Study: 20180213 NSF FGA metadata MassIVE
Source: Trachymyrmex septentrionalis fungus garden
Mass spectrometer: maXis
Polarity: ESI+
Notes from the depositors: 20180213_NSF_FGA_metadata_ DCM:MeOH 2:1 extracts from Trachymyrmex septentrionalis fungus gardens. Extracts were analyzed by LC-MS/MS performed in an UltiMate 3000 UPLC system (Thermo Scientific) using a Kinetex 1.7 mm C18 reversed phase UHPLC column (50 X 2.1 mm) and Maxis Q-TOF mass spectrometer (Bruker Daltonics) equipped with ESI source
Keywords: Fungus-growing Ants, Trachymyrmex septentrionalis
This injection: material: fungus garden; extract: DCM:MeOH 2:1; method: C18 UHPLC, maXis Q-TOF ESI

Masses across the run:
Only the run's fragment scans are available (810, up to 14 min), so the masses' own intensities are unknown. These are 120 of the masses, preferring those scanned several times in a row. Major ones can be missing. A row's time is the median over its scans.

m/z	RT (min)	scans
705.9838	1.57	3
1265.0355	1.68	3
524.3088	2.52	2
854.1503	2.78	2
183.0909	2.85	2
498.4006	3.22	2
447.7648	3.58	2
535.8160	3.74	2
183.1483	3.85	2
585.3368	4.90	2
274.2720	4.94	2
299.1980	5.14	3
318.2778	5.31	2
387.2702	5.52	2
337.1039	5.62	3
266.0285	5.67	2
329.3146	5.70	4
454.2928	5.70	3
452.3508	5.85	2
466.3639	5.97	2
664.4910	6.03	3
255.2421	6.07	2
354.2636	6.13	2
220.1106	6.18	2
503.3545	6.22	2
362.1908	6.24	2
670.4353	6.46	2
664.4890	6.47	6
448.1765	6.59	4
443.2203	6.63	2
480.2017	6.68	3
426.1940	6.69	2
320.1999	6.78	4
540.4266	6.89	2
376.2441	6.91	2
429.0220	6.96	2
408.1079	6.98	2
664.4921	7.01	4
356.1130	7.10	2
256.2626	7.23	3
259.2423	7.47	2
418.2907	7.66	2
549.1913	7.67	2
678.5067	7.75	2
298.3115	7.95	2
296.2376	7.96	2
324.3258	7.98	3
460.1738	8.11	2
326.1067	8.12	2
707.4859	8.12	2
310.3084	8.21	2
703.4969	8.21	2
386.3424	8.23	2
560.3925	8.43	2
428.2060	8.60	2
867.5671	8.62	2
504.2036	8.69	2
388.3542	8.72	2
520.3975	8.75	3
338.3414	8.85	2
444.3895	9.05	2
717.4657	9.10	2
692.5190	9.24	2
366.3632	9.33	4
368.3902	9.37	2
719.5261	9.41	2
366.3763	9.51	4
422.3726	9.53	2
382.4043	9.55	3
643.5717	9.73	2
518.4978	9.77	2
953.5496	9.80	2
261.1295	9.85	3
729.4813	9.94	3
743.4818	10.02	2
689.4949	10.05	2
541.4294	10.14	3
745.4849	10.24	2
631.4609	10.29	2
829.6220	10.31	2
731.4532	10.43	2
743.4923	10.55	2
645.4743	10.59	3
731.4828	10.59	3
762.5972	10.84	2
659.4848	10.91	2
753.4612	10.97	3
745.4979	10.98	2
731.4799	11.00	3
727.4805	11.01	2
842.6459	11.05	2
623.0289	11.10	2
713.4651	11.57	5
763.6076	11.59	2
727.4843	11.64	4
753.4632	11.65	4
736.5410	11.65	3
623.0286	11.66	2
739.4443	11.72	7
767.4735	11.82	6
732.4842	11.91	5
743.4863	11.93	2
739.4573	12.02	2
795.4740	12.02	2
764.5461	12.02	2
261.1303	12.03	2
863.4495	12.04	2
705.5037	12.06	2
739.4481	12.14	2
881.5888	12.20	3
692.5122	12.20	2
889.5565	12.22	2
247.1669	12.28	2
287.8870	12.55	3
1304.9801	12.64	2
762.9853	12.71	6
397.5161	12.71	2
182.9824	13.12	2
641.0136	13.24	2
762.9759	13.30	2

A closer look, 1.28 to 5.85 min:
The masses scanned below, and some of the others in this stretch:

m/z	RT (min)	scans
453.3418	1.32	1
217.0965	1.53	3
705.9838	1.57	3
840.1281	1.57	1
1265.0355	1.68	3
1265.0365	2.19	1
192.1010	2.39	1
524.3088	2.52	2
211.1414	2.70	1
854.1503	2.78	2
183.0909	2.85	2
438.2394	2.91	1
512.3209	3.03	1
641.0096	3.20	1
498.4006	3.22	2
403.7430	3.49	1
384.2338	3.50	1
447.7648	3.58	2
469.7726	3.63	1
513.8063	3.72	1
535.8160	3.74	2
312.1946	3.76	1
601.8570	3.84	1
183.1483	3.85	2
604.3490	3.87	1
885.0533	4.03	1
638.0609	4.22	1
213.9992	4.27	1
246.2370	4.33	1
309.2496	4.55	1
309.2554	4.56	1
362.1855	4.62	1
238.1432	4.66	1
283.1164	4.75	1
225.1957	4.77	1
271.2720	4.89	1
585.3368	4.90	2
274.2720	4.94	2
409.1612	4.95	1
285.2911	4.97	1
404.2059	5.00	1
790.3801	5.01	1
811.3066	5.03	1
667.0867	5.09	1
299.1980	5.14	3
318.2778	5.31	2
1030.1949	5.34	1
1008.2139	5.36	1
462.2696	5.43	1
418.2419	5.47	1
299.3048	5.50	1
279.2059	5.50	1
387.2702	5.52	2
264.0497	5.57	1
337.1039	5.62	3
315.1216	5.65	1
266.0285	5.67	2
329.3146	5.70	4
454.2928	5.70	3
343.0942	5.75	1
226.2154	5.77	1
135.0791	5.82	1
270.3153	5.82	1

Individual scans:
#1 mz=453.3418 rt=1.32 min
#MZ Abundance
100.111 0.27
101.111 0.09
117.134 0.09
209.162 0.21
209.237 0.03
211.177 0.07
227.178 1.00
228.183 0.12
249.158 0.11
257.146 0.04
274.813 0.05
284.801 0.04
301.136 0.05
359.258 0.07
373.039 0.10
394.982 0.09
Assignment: Ion formula C24H45N4O4+; adduct and structure open.
Annotated peaks:
249.158 = C14H21N2O2+
227.178 = C17H23+
209.162 = C7H21N4O3+
100.111 = C6H14N+

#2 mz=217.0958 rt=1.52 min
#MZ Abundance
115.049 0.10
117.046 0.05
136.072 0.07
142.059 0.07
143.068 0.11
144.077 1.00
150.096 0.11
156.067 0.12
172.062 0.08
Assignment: Best ion formula, uncertain: C12H13N2O2+. Much of the strong signal is not assigned to this ion.

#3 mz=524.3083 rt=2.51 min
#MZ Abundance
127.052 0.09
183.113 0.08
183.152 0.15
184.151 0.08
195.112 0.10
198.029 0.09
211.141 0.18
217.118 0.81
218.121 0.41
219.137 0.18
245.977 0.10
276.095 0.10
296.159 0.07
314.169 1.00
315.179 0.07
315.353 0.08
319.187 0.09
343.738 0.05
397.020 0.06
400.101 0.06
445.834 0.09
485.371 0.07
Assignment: Best ion formula, uncertain: C25H42N5O7+. The call may need more than this one scan.
Annotated peaks:
314.169 = C14H24N3O5+
296.159 = C14H22N3O4+
219.137 = C14H19O2+
217.118 = C9H17N2O4+
211.141 = C6H19N4O4+
195.112 = C10H15N2O2+
183.113 = C9H15N2O2+

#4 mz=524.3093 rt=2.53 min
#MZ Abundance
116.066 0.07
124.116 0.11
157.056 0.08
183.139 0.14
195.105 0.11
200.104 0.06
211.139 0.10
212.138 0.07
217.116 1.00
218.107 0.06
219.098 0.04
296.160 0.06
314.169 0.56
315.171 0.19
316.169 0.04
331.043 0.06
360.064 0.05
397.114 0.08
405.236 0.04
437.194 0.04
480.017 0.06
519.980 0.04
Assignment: Best ion formula, uncertain: C25H42N5O7+. The call may need more than this one scan.
Annotated peaks:
316.169 = C22H22NO+
296.160 = C14H22N3O4+
212.138 = C10H18N3O2+
211.139 = C6H19N4O4+

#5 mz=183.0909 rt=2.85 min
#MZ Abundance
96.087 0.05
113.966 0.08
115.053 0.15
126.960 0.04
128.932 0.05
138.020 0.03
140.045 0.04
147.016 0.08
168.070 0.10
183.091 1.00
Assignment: Tentatively Harman, Cc1nccc2c1[nH]c1ccccc12 (C12H10N2, [M+H]+).

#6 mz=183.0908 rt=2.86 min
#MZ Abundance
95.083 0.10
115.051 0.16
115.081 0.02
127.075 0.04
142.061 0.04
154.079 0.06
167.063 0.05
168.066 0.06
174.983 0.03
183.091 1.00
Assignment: Ion formula C12H11N2+; adduct and structure open.

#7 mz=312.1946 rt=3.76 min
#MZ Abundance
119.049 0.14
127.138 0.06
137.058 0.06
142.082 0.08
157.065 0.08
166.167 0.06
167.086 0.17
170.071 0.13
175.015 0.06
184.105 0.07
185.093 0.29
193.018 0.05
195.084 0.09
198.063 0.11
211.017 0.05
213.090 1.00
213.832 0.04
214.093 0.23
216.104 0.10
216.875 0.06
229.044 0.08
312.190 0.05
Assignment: Best ion formula, uncertain: C20H26NO2+.
Annotated peaks:
213.090 = C14H13O2+ loss of C6H13N
167.086 = C13H11+ loss of C7H15NO2
157.065 = C11H9O+ loss of C9H17NO
119.049 = C8H7O+ loss of C12H19NO

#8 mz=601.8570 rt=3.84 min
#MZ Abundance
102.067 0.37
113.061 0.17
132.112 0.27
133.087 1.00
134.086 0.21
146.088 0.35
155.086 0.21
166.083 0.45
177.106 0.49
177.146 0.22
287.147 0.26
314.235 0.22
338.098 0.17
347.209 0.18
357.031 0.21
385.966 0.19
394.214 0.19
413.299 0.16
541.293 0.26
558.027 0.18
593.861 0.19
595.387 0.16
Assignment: By mass alone: 155.086 C12H11+, 132.112 C5H14N3O+.

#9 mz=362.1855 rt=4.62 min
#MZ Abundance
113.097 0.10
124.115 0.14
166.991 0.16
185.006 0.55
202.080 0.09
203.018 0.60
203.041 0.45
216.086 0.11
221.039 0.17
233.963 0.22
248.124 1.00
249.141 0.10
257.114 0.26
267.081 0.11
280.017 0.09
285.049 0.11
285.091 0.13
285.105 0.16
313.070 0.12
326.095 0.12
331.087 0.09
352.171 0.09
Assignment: By mass alone: 113.097 C7H13O+.

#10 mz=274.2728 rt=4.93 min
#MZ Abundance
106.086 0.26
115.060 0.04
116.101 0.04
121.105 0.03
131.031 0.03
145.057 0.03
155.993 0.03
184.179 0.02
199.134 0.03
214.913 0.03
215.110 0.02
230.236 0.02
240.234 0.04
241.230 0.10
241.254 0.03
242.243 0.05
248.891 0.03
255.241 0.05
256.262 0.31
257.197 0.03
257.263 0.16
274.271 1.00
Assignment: Best ion formula, uncertain: C16H36NO2+.

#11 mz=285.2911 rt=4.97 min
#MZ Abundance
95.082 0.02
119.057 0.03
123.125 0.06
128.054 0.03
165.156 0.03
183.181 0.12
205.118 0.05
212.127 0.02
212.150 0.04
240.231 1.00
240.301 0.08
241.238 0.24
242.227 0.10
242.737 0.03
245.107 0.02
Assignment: [M+H]+ of C17H36N2O; a weak lead is N-[3-(Dimethylamino)propyl]dodecanamide, CCCCCCCCCCCC(=O)NCCCN(C)C or something close to it. This scan alone may not settle the call.
Annotated peaks:
240.231 = C15H30NO+ loss of C2H7N

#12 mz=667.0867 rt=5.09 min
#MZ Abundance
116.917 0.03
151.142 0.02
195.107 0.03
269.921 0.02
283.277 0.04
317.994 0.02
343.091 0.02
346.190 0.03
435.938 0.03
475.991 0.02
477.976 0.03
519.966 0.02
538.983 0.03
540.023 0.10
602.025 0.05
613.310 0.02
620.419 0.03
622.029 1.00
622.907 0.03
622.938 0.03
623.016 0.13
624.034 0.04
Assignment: Best ion formula, uncertain: C25H25BrN8NaO8+.
Annotated peaks:
622.029 = C23H18BrN7NaO8+ loss of C2H7N

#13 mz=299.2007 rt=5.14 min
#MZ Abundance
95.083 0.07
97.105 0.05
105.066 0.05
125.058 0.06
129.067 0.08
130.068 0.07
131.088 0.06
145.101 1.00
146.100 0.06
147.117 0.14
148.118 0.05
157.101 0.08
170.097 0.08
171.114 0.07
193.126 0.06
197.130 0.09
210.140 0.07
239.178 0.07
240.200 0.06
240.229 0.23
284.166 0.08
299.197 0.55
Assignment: Tentative formulas, best first: C20H27O2+ 0.37. By mass alone: 157.101 C12H13+, 147.117 C11H15+, 145.101 C11H13+.

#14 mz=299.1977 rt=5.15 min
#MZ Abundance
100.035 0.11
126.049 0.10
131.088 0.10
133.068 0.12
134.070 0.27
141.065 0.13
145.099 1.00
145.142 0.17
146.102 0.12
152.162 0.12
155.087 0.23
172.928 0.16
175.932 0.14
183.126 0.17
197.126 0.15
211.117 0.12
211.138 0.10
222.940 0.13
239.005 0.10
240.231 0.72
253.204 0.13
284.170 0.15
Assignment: Ion formula C20H27O2+; adduct and structure open. This scan alone may not settle the call. Much of the strong signal is not assigned to this ion.

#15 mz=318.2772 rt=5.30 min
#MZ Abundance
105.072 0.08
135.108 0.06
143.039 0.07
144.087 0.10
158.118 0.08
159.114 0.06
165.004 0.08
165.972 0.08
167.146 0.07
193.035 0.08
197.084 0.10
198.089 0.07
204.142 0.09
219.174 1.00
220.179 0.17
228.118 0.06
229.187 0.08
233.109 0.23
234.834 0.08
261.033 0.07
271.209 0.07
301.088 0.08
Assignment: Best ion formula, uncertain: C21H36NO+.
Annotated peaks:
219.174 = C15H23O+ loss of C6H13N

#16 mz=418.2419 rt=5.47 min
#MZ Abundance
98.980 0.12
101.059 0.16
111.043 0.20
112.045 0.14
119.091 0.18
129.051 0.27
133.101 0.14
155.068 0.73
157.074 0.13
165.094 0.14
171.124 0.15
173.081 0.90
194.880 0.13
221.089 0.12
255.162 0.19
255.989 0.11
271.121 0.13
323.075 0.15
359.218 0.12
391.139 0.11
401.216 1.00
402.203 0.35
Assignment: Neutral losses: NH3 to 401.216. By mass alone: 133.101 C10H13+.

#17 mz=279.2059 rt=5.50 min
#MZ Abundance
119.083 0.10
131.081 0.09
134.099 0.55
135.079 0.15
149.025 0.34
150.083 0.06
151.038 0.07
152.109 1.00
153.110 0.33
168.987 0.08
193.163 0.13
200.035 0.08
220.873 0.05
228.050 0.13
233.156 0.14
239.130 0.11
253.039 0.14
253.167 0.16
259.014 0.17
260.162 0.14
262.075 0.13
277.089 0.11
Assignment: Best ion formula, uncertain: C16H27N2O2+. This scan alone may not settle the call. Much of the strong signal is not assigned to this ion.

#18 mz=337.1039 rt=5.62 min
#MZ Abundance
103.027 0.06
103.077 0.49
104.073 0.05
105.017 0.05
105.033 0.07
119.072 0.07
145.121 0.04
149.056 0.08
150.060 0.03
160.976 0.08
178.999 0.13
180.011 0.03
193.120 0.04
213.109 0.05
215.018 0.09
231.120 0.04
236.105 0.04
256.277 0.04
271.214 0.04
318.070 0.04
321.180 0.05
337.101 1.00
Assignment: Ion formula C18H18NaO5+; adduct and structure open. This ion alone may not settle the call.

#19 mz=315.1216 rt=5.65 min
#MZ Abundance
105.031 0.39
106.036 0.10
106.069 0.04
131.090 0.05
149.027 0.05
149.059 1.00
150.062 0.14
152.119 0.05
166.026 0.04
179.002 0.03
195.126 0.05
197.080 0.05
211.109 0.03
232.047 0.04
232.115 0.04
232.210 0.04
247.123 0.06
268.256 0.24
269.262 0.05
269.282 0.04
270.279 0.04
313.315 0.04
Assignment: Tentatively Diethylene glycol dibenzoate, O=C(OCCOCCOC(=O)c1ccccc1)c1ccccc1 (C18H18O5, [M+H]+). This scan alone may not settle the call.
Structure candidates for C18H18O5 [M+H]+, most likely first:
Diethylene glycol dibenzoate, O=C(OCCOCCOC(=O)c1ccccc1)c1ccccc1: 0.67
not listed: 0.33
Annotated peaks:
197.080 = C10H13O4+ loss of C8H6O
149.059 = C9H9O2+ loss of C9H10O3

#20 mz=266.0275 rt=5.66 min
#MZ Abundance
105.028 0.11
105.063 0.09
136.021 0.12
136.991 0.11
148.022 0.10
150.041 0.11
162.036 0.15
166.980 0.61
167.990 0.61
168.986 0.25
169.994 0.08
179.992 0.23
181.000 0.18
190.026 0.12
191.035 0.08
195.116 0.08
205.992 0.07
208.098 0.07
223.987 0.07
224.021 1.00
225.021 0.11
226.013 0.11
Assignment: Best ion formula, uncertain: C12H12NO2S2+. The call may need more than this one scan.
Structure candidates for C12H11NO2S2 [M+H]+, most likely first:
3-(1,3-Benzothiazol-2-ylthio)pentane-2,4-dione, CC(=O)C(Sc1nc2ccccc2s1)C(C)=O: 0.45
not listed: 0.55
Annotated peaks:
224.021 = C10H10NOS2+ loss of C2H2O
179.992 = C8H6NS2+ loss of C4H6O2
162.036 = C9H8NS+ loss of C3H4O2S
148.022 = C8H6NS+ loss of C4H6O2S
136.021 = C7H6NS+ loss of C5H6O2S

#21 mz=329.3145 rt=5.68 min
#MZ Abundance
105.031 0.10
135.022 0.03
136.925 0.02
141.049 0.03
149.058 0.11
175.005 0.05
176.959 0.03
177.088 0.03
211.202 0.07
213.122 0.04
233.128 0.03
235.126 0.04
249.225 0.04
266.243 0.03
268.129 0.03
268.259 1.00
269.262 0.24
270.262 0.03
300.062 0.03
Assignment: Best ion formula, uncertain: C19H41N2O2+. This scan alone may not settle the call. Much of the strong signal is not assigned to this ion.

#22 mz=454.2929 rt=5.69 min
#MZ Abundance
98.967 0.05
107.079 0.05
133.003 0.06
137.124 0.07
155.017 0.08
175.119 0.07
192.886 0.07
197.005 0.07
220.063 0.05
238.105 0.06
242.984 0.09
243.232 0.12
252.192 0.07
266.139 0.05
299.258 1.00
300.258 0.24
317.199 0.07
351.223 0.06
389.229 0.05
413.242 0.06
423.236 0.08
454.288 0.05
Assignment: Best ion formula, uncertain: C21H45NO7P+.
Annotated peaks:
454.288 = C21H45NO7P+ (precursor)
299.258 = C18H35O3+ loss of C3H10NO4P
243.232 = C15H31O2+

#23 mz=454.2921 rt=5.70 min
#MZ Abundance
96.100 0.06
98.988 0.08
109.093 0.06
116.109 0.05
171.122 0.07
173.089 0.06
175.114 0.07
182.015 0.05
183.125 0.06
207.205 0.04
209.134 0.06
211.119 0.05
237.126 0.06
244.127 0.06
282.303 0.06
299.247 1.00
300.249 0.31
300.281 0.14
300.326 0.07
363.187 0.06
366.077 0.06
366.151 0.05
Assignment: Tentatively the lipid LPE 16:0 (C21H44NO7P, [M+H]+). This scan alone may not settle the call.
Annotated peaks:
300.326 = C19H42NO+ loss of C2H3O6P

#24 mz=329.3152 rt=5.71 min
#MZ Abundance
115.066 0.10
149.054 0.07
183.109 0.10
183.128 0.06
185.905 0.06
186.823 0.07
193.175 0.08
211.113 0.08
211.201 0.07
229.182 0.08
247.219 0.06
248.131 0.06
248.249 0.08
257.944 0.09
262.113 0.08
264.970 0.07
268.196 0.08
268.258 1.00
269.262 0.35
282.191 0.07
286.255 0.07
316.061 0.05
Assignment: Best ion formula, uncertain: C19H41N2O2+. This scan alone may not settle the call. Much of the strong signal is not assigned to this ion.

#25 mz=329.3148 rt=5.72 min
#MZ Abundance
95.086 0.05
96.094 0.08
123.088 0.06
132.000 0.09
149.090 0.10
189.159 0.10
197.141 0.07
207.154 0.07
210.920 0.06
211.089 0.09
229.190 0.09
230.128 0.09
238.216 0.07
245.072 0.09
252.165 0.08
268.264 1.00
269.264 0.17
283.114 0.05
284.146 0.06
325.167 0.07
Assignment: Best ion formula, uncertain: C19H41N2O2+. This scan alone may not settle the call.
Structure candidates for C19H40N2O2 [M+H]+, most likely first:
N,N-dimethyl-3-(tetradecanoylamino)propan-1-amine oxide, CCCCCCCCCCCCCC(=O)NCCC[N+](C)(C)[O-]: 0.13
not listed: 0.87
Annotated peaks:
268.264 = C17H34NO+ loss of C2H7NO
229.190 = C12H25N2O2+ loss of C7H16
189.159 = C9H21N2O2+ loss of C10H20
95.086 = C7H11+

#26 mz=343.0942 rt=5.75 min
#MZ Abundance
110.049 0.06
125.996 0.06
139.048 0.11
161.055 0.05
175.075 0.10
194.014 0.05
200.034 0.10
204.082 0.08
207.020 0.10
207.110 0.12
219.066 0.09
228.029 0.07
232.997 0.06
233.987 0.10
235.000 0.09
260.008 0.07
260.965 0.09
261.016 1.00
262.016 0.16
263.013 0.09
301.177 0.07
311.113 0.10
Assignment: Tentative formulas, best first: C14H19N2O6S+ 0.16.

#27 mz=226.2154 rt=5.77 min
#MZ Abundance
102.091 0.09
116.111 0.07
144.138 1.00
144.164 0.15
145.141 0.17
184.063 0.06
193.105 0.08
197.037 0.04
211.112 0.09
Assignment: Likely formula C14H27NO ([M+H]+, ion C14H28NO+). This scan alone may not settle the call.
Structure candidates for C14H27NO [M+H]+, most likely first:
N-(cyclopentylmethyl)octanamide, CCCCCCCC(=O)NCC1CCCC1: 0.10
N-cyclohexyloctanamide, CCCCCCCC(=O)NC1CCCCC1: 0.05
not listed: 0.85
Annotated peaks:
144.138 = C8H18NO+ loss of C6H10
102.091 = C5H12NO+ loss of C9H16

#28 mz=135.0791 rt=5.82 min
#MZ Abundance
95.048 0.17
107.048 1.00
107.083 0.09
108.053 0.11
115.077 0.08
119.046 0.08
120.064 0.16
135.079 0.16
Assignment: Best ion formula, uncertain: C9H11O+. This scan alone may not settle the call.
Structure candidates for C9H10O [M+H]+, most likely first:
anol, CC=Cc1ccc(O)cc1: 0.27
2-allylphenol, C=CCc1ccccc1O: 0.03
not listed: 0.70
Annotated peaks:
135.079 = C9H11O+ (precursor)
107.048 = C7H7O+ loss of C2H4
95.048 = C6H7O+ loss of C3H4

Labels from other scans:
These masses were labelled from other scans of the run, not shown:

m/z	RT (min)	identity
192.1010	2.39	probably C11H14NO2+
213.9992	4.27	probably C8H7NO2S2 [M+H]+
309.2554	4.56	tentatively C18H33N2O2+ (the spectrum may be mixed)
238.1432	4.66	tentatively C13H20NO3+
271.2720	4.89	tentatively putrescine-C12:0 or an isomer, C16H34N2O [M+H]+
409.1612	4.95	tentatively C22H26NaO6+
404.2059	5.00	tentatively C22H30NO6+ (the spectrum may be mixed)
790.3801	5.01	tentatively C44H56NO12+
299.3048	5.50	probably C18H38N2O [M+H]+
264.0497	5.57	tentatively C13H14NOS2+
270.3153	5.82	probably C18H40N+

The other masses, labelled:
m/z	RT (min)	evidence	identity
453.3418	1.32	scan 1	C24H45N4O4+
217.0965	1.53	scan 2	tentatively C12H13N2O2+ (the spectrum may be mixed)
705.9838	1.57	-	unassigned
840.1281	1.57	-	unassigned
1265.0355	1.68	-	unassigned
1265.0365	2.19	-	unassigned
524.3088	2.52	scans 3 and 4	tentatively C25H42N5O7+
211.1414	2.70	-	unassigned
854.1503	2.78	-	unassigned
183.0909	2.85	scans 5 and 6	tentatively Harman, C12H10N2 [M+H]+
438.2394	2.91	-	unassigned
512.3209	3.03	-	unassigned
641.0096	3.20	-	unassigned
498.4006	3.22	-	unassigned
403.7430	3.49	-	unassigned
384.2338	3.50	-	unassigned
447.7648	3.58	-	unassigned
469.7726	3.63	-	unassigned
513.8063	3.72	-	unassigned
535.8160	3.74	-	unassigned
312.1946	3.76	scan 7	tentatively C20H26NO2+
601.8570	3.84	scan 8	unassigned
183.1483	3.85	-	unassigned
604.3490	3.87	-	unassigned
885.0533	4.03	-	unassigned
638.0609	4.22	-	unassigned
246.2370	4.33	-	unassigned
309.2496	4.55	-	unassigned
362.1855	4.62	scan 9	unassigned
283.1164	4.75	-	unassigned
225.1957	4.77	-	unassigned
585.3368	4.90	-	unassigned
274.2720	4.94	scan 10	tentatively C16H36NO2+
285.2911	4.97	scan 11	tentatively N-[3-(Dimethylamino)propyl]dodecanamide or an isomer, C17H36N2O [M+H]+, usually a lab contaminant
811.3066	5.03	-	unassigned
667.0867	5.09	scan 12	tentatively C25H25BrN8NaO8+
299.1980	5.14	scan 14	probably C20H27O2+ (the spectrum may be mixed)
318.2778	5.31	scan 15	tentatively C21H36NO+
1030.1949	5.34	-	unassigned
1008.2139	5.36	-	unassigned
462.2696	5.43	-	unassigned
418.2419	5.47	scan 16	unassigned
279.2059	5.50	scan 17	tentatively C16H27N2O2+ (the spectrum may be mixed)
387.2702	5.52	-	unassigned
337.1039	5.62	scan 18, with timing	probably [M+Na]+ of the molecule that gives 315.1216 (tentatively Diethylene glycol dibenzoate), usually a lab contaminant
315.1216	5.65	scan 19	tentatively Diethylene glycol dibenzoate, C18H18O5 [M+H]+, usually a lab contaminant
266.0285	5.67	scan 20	tentatively C12H12NO2S2+
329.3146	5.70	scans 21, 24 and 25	tentatively C19H41N2O2+ (the spectrum may be mixed)
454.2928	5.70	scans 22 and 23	tentatively LPE 16:0, C21H44NO7P [M+H]+
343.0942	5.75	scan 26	unassigned
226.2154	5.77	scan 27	probably C14H27NO [M+H]+
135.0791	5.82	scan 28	tentatively C9H11O+

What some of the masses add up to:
- At 5.65 min, 2 masses probably come from one molecule, tentatively Diethylene glycol dibenzoate (C18H18O5), usually a lab contaminant: 315.1216 [M+H]+ and 337.1039 [M+Na]+.